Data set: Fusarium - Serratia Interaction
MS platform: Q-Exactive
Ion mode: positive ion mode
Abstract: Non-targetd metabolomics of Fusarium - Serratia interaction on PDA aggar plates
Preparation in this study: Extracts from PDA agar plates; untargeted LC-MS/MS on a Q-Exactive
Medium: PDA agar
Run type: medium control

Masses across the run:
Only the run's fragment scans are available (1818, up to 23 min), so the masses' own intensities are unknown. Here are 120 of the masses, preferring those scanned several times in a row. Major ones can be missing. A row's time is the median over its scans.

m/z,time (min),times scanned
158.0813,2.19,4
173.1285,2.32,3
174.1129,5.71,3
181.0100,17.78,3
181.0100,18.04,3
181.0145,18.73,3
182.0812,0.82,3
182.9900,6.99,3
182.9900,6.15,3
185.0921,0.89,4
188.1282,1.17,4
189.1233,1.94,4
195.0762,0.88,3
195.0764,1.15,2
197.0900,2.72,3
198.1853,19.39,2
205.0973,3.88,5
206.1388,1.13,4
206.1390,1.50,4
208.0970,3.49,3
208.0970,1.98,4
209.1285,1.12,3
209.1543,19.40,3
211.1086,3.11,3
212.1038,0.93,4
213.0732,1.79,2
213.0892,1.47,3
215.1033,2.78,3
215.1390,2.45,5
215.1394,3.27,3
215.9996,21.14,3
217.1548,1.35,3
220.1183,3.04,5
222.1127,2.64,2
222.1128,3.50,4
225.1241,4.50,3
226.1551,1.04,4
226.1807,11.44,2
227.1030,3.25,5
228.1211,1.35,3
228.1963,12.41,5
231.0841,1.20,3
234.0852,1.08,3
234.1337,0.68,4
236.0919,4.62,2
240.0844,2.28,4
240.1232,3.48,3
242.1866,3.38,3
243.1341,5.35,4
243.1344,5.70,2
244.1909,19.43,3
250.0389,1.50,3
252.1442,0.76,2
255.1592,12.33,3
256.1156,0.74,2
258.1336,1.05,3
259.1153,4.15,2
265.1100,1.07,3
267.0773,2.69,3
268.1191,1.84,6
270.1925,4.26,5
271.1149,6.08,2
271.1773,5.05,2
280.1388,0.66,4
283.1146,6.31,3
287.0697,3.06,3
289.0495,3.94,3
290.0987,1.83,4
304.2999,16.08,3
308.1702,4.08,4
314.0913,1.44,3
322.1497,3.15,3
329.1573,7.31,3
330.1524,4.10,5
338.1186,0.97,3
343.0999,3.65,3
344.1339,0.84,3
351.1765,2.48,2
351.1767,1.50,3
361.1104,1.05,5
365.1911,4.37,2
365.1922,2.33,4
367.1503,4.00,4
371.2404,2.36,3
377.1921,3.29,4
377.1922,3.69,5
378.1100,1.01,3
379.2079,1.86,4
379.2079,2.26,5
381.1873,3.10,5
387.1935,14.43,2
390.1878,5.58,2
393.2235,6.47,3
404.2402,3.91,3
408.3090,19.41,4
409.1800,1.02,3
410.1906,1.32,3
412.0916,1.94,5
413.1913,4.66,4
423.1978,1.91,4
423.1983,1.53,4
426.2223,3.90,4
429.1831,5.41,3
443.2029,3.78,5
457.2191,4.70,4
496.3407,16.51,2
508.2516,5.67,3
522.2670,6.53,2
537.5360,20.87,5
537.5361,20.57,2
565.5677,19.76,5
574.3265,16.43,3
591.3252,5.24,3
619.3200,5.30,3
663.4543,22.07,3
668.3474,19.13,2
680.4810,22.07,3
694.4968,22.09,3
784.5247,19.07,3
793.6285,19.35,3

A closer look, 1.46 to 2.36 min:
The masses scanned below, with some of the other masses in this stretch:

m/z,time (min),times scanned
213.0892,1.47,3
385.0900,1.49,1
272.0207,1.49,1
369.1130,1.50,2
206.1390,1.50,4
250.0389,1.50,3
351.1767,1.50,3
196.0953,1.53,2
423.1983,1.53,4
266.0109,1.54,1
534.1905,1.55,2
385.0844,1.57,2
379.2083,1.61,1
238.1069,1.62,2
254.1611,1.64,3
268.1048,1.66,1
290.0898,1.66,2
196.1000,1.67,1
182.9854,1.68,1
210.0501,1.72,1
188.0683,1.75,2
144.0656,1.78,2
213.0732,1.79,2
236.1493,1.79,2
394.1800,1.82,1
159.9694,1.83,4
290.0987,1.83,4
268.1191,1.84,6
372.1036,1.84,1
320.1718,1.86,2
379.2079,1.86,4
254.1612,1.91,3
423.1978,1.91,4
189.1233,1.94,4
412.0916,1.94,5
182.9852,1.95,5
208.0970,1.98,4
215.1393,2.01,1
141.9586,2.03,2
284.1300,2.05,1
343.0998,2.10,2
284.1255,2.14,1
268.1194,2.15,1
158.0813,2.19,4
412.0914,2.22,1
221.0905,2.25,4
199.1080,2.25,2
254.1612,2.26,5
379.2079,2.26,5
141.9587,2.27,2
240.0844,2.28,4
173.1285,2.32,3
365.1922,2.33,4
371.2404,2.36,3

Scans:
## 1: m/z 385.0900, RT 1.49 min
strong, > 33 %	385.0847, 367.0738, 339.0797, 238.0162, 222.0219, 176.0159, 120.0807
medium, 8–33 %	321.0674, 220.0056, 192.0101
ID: By mass alone: 120.0807 C8H10N+. Possible markers: 120.0807 (phenylalanine immonium).

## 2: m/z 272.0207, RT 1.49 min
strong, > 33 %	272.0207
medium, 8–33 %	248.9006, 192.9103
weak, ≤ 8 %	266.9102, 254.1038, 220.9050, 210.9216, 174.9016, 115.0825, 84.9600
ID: Reads as inorganic or metal-containing ion. Confidence 0.80.

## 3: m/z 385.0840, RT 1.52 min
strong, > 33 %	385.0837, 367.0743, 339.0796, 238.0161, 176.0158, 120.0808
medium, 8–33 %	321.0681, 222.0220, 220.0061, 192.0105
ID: Neutral losses: H2O to 367.0743, CH2O2 to 339.0796, CH2O2 + H2O to 321.0681. By mass alone: 120.0808 C8H10N+. Possible markers: 120.0808 (phenylalanine immonium). Formula candidates: C19H17N2O5S+ 0.16.

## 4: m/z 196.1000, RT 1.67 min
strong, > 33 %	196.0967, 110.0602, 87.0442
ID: Formula candidates: C7H18NO3S+ 0.59. Under C7H18NO3S+: fragments: 110.0602 C6H8NO+, 87.0442 C4H7O2+.

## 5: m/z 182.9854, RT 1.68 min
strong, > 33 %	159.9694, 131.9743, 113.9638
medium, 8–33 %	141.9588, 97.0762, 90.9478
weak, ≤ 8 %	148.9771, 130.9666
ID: Reads as inorganic or metal-containing ion. Confidence 0.80.

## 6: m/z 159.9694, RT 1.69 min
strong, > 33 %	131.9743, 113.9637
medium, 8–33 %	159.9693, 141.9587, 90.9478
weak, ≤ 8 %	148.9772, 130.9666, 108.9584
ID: Reads as inorganic or metal-containing ion. Confidence 0.80.

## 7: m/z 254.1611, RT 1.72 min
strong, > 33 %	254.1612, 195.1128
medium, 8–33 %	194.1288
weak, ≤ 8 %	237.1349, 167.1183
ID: Tentatively Verpacamide A, NC(N)=NCCCC1NC(=O)C2CCCN2C1=O or a related isomer (C11H19N5O2, [M+H]+). Confidence 0.60. Class: Carboxylic acids and derivatives.
Peaks: m/z 254.1612 C11H20N5O2+ precursor | m/z 237.1349 C11H17N4O2+ | m/z 195.1128 C10H15N2O2+ | m/z 194.1288 C10H16N3O+ | m/z 167.1183 C9H15N2O+

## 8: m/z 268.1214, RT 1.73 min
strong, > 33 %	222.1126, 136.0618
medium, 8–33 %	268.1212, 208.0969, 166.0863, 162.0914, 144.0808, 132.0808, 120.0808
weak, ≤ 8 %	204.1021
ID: By mass alone: 144.0808 C10H10N+, 136.0618 C5H6N5+, 132.0808 C9H10N+, 120.0808 C8H10N+. Possible markers: 136.0618 (protonated adenine), 120.0808 (phenylalanine immonium).

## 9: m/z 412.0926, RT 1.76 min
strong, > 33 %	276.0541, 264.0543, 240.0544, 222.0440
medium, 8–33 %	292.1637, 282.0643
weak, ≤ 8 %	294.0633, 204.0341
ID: No confident match or formula.

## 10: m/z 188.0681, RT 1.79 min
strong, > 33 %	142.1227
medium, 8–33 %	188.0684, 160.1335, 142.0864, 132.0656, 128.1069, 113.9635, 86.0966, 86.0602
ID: By mass alone: 132.0656 C5H10NO3+, 86.0602 C4H8NO+.

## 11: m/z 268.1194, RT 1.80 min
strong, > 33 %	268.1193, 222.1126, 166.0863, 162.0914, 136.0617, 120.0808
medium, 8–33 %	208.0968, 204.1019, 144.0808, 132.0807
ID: Ion C13H18NO5+, likely [M+H]+ of C13H17NO5; structure open. Confidence 0.72.
Peaks: m/z 268.1193 C13H18NO5+ precursor | m/z 222.1126 C12H16NO3+ | m/z 208.0968 C11H14NO3+ | m/z 204.1019 C12H14NO2+ | m/z 166.0863 C9H12NO2+ | m/z 162.0914 C10H12NO+ | m/z 144.0808 C10H10N+ | m/z 132.0807 C9H10N+ | m/z 120.0808 C8H10N+

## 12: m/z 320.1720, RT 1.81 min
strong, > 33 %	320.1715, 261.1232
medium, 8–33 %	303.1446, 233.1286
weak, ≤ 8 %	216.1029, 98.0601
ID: Tentatively N=C(N)NCCCC1NC(=O)C(Cc2ccc(O)cc2)NC1=O or a related isomer (C15H21N5O3, [M+H]+). Confidence 0.67.
Peaks: m/z 320.1715 C15H22N5O3+ precursor | m/z 303.1446 C15H19N4O3+ | m/z 261.1232 C14H17N2O3+ | m/z 233.1286 C13H17N2O2+ | m/z 216.1029 C13H14NO2+ | m/z 98.0601 C5H8NO+

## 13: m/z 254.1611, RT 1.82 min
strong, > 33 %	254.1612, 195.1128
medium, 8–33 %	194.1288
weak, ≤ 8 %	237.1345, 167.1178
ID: Tentatively Verpacamide A, NC(N)=NCCCC1NC(=O)C2CCCN2C1=O or a related isomer (C11H19N5O2, [M+H]+). Confidence 0.60. Class: Carboxylic acids and derivatives.
Peaks: m/z 254.1612 C11H20N5O2+ precursor | m/z 237.1345 C11H17N4O2+ | m/z 195.1128 C10H15N2O2+ | m/z 194.1288 C10H16N3O+ | m/z 167.1178 C9H15N2O+

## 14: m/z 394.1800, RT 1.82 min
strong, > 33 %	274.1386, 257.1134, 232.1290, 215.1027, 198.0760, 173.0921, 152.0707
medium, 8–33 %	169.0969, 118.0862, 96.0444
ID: Best ion formula, uncertain: C15H28N3O9+. Confidence 0.51.
Peaks: m/z 274.1386 C11H20N3O5+ | m/z 257.1134 C11H17N2O5+ | m/z 232.1290 C9H18N3O4+ | m/z 215.1027 C9H15N2O4+ | m/z 198.0760 C9H12NO4+ | m/z 173.0921 C7H13N2O3+ | m/z 169.0969 C8H13N2O2+ | m/z 152.0707 C8H10NO2+ | m/z 118.0862 C5H12NO2+ | m/z 96.0444 C5H6NO+

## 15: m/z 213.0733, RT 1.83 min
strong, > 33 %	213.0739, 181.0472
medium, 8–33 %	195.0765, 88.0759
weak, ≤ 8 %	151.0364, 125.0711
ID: Ion C8H14NaO5+, likely [M+Na]+ of C8H14O5; structure open. This scan alone may not settle the call. Confidence 0.84.
Peaks: m/z 213.0739 C8H14NaO5+ precursor | m/z 181.0472 C7H10NaO4+ | m/z 151.0364 C6H8NaO3+

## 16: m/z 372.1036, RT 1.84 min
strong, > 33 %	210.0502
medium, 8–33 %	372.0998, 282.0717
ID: Neutral losses: C6H10O5 to 210.0502. Formula candidates: C14H18N3O9+ 0.75. Top candidate: [M+H]+ of C14H17N3O9. Under C14H18N3O9+: assigned product ions: 282.0717 C11H12N3O6+, 210.0502 C8H8N3O4+.

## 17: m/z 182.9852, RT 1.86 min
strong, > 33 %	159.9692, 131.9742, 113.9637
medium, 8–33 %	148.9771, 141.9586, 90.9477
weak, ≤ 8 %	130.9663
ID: Reads as inorganic or metal-containing ion. Confidence 0.80.

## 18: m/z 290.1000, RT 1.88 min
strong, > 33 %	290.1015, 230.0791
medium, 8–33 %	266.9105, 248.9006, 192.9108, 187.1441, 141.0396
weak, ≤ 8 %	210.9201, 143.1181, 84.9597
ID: Best ion formula, uncertain: C13H17NNaO5+. Another ion of the same compound would help confirm this.

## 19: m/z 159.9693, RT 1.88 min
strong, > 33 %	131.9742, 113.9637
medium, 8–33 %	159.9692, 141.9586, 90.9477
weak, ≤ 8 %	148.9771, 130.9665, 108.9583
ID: Reads as inorganic or metal-containing ion. Confidence 0.80.

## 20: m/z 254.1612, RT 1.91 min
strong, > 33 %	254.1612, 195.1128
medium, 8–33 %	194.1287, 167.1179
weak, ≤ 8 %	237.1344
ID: Tentatively Verpacamide A, NC(N)=NCCCC1NC(=O)C2CCCN2C1=O or a related isomer (C11H19N5O2, [M+H]+). Confidence 0.60. Class: Carboxylic acids and derivatives.
Peaks: m/z 254.1612 C11H20N5O2+ precursor | m/z 237.1344 C11H17N4O2+ | m/z 195.1128 C10H15N2O2+ | m/z 194.1287 C10H16N3O+ | m/z 167.1179 C9H15N2O+

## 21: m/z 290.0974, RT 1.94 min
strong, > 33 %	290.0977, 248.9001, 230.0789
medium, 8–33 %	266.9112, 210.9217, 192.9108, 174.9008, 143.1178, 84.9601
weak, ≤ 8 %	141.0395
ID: Unknown.

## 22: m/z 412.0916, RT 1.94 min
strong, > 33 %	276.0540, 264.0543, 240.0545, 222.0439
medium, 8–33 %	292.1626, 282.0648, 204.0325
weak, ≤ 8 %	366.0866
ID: Formula candidates: C14H22NO11S+ 0.75; C17H19ClN3O7+ 0.18. Under C14H22NO11S+: fragment formulas: 366.0866 C13H20NO9S+, 282.0648 C9H16NO7S+, 276.0540 C10H14NO6S+, 264.0543 C9H14NO6S+, 240.0545 C7H14NO6S+, 222.0439 C7H12NO5S+, 204.0325 C7H10NO4S+.

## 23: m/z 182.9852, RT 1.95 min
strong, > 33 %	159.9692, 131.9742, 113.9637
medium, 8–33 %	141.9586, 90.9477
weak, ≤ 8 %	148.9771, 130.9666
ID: Reads as inorganic or metal-containing ion. Confidence 0.80.

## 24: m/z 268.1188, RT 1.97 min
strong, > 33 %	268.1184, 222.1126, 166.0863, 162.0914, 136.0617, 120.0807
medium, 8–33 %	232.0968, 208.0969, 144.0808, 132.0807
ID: Ion C13H18NO5+, likely [M+H]+ of C13H17NO5; structure open. Confidence 0.72.
Peaks: m/z 268.1184 C13H18NO5+ precursor | m/z 232.0968 C13H14NO3+ | m/z 222.1126 C12H16NO3+ | m/z 208.0969 C11H14NO3+ | m/z 166.0863 C9H12NO2+ | m/z 162.0914 C10H12NO+ | m/z 144.0808 C10H10N+ | m/z 132.0807 C9H10N+ | m/z 120.0807 C8H10N+

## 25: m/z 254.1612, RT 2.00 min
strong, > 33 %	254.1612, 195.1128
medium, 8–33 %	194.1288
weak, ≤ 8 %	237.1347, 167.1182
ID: Tentatively Verpacamide A, NC(N)=NCCCC1NC(=O)C2CCCN2C1=O or a related isomer (C11H19N5O2, [M+H]+). Confidence 0.60. Class: Carboxylic acids and derivatives.
Peaks: m/z 254.1612 C11H20N5O2+ precursor | m/z 237.1347 C11H17N4O2+ | m/z 195.1128 C10H15N2O2+ | m/z 194.1288 C10H16N3O+ | m/z 167.1182 C9H15N2O+

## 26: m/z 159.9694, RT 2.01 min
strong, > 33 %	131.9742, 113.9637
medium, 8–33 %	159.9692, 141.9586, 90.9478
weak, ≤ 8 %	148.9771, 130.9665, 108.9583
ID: Reads as inorganic or metal-containing ion. Confidence 0.80.

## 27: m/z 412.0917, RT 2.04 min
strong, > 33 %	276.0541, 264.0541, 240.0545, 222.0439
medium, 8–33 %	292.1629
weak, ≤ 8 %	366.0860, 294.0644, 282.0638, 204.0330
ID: Formula candidates: C14H22NO11S+ 0.83; C17H19ClN3O7+ 0.10. Under C14H22NO11S+: fragment formulas: 366.0860 C13H20NO9S+, 294.0644 C10H16NO7S+, 282.0638 C9H16NO7S+, 276.0541 C10H14NO6S+, 264.0541 C9H14NO6S+, 240.0545 C7H14NO6S+, 222.0439 C7H12NO5S+, 204.0330 C7H10NO4S+.

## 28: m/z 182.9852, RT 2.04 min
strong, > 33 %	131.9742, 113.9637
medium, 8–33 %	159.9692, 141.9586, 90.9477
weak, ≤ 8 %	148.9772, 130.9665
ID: Reads as inorganic or metal-containing ion. Confidence 0.80.

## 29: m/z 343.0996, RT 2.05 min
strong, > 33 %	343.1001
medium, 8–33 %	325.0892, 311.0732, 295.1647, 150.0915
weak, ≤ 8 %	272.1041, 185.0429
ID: Ion C13H20NaO9+, likely [M+Na]+ of C13H20O9; structure open. Confidence 0.82.
Peaks: m/z 343.1001 C13H20NaO9+ precursor | m/z 325.0892 C13H18NaO8+ | m/z 311.0732 C12H16NaO8+ | m/z 185.0429 C6H10NaO5+

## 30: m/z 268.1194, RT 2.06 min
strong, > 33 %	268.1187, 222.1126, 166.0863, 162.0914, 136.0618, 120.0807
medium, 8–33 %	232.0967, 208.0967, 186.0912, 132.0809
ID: Ion C13H18NO5+, likely [M+H]+ of C13H17NO5; structure open. Confidence 0.72.
Peaks: m/z 268.1187 C13H18NO5+ precursor | m/z 232.0967 C13H14NO3+ | m/z 222.1126 C12H16NO3+ | m/z 208.0967 C11H14NO3+ | m/z 186.0912 C12H12NO+ | m/z 166.0863 C9H12NO2+ | m/z 162.0914 C10H12NO+ | m/z 132.0809 C9H10N+ | m/z 120.0807 C8H10N+

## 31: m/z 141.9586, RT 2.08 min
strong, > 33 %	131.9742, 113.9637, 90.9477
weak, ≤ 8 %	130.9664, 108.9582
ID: Reads as inorganic or metal-containing ion. Confidence 0.80.

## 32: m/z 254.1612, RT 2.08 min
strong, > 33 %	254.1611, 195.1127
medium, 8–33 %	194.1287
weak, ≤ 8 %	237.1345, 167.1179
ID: Tentatively Verpacamide A, NC(N)=NCCCC1NC(=O)C2CCCN2C1=O or a related isomer (C11H19N5O2, [M+H]+). Confidence 0.60.
Peaks: m/z 254.1611 C11H20N5O2+ precursor | m/z 237.1345 C11H17N4O2+ | m/z 195.1127 C10H15N2O2+ | m/z 194.1287 C10H16N3O+ | m/z 167.1179 C9H15N2O+

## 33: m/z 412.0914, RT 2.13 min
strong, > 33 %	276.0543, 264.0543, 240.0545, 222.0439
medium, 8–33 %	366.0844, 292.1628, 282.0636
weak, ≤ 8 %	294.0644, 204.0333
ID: Formula candidates: C14H22NO11S+ 0.58; C17H19ClN3O7+ 0.42. Under C14H22NO11S+: assigned ions: 366.0844 C13H20NO9S+, 294.0644 C10H16NO7S+, 282.0636 C9H16NO7S+, 276.0543 C10H14NO6S+, 264.0543 C9H14NO6S+, 240.0545 C7H14NO6S+, 222.0439 C7H12NO5S+, 204.0333 C7H10NO4S+.

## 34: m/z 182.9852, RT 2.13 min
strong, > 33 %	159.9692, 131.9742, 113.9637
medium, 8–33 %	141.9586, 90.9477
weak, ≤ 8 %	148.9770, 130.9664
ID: Reads as inorganic or metal-containing ion. Confidence 0.80.

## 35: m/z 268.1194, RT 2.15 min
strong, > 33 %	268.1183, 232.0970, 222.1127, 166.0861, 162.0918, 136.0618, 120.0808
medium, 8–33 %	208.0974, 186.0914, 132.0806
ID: Ion C13H18NO5+, likely [M+H]+ of C13H17NO5; structure open. Confidence 0.72.
Peaks: m/z 268.1183 C13H18NO5+ precursor | m/z 232.0970 C13H14NO3+ | m/z 222.1127 C12H16NO3+ | m/z 208.0974 C11H14NO3+ | m/z 186.0914 C12H12NO+ | m/z 166.0861 C9H12NO2+ | m/z 162.0918 C10H12NO+ | m/z 132.0806 C9H10N+ | m/z 120.0808 C8H10N+

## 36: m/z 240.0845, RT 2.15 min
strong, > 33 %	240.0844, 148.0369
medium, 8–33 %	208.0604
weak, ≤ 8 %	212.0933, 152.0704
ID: Best ion formula, uncertain: C9H15NNaO5+. Another ion of the same compound would help confirm this. Confidence 0.76.
Peaks: m/z 240.0844 C9H15NNaO5+ precursor | m/z 152.0704 C8H10NO2+ | m/z 148.0369 C6H7NNaO2+

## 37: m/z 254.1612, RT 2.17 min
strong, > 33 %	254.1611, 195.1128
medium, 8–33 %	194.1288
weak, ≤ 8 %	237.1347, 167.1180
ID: Tentatively Verpacamide A, NC(N)=NCCCC1NC(=O)C2CCCN2C1=O or a related isomer (C11H19N5O2, [M+H]+). Confidence 0.60. Class: Carboxylic acids and derivatives.
Peaks: m/z 254.1611 C11H20N5O2+ precursor | m/z 237.1347 C11H17N4O2+ | m/z 195.1128 C10H15N2O2+ | m/z 194.1288 C10H16N3O+ | m/z 167.1180 C9H15N2O+

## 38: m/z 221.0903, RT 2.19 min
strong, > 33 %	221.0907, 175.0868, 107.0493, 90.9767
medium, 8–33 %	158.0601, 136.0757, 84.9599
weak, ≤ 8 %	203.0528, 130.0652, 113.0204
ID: Ion formula C9H14N2NaO3+; adduct and structure open. Another ion of the same compound would help confirm this.

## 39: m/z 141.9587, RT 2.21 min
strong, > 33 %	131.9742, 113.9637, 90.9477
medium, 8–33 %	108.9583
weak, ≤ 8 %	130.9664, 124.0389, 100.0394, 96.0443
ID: Reads as inorganic or metal-containing ion. Confidence 0.80.

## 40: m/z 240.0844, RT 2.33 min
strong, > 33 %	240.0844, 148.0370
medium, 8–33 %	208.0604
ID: Best ion formula, uncertain: C9H15NNaO5+. Another ion of the same compound would help confirm this. Confidence 0.68.
Peaks: m/z 240.0844 C9H15NNaO5+ precursor | m/z 148.0370 C6H7NNaO2+

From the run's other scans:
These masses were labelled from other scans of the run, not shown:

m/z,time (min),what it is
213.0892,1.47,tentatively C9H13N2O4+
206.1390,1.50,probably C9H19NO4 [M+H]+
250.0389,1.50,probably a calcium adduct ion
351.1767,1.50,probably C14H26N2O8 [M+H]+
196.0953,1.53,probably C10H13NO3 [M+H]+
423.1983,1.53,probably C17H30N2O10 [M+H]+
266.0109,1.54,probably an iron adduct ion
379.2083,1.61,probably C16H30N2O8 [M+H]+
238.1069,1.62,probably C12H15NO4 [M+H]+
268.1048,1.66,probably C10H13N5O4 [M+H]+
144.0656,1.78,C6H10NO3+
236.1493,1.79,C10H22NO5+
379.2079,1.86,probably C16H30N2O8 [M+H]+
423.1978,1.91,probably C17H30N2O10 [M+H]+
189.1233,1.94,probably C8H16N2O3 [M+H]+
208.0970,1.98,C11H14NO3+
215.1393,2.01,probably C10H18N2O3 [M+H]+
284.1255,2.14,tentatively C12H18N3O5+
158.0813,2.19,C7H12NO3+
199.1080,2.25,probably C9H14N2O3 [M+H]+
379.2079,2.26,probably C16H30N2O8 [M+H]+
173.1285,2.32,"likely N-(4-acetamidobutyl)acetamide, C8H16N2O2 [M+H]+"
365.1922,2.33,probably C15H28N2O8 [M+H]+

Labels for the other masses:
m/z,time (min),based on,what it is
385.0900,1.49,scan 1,unlabelled
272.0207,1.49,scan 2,probably an inorganic or metal-containing ion
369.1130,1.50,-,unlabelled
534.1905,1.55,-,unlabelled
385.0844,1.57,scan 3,unlabelled
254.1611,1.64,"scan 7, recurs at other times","tentatively Verpacamide A or an isomer, C11H19N5O2 [M+H]+ (perhaps background, or a peak's tail)"
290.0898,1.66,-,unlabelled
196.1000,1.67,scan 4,unlabelled
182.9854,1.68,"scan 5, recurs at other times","probably an inorganic or metal-containing ion (perhaps background, or a peak's tail)"
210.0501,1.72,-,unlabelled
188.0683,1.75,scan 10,unlabelled
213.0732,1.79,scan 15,probably C8H14O5 [M+Na]+
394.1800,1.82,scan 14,tentatively C15H28N3O9+
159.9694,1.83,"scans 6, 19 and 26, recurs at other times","probably an inorganic or metal-containing ion (perhaps background, or a peak's tail)"
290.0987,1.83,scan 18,tentatively C13H17NNaO5+
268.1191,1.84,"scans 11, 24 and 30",probably C13H17NO5 [M+H]+
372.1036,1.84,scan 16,unlabelled
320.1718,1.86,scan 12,"tentatively N=C(N)NCCCC1NC(=O)C(Cc2ccc(O)cc2)NC1=O or an isomer, C15H21N5O3 [M+H]+"
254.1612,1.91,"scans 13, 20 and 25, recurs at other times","tentatively Verpacamide A or an isomer, C11H19N5O2 [M+H]+ (perhaps background, or a peak's tail)"
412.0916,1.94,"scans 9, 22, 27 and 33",unlabelled
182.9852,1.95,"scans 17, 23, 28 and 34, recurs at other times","probably an inorganic or metal-containing ion (perhaps background, or a peak's tail)"
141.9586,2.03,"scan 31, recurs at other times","probably an inorganic or metal-containing ion (perhaps background, or a peak's tail)"
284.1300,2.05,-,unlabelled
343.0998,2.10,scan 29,probably C13H20O9 [M+Na]+
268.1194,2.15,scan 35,probably C13H17NO5 [M+H]+
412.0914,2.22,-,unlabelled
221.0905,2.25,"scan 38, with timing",probably [M+Na]+ of the molecule that gives 199.1080 (C9H14N2O3)
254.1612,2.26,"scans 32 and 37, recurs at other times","tentatively Verpacamide A or an isomer, C11H19N5O2 [M+H]+ (perhaps background, or a peak's tail)"
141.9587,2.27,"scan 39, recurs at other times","probably an inorganic or metal-containing ion (perhaps background, or a peak's tail)"
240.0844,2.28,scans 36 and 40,tentatively C9H15NNaO5+
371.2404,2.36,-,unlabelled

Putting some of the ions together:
- At 2.25 min, 2 masses probably come from one molecule, C9H14N2O3: 199.1080 [M+H]+ and 221.0905 [M+Na]+.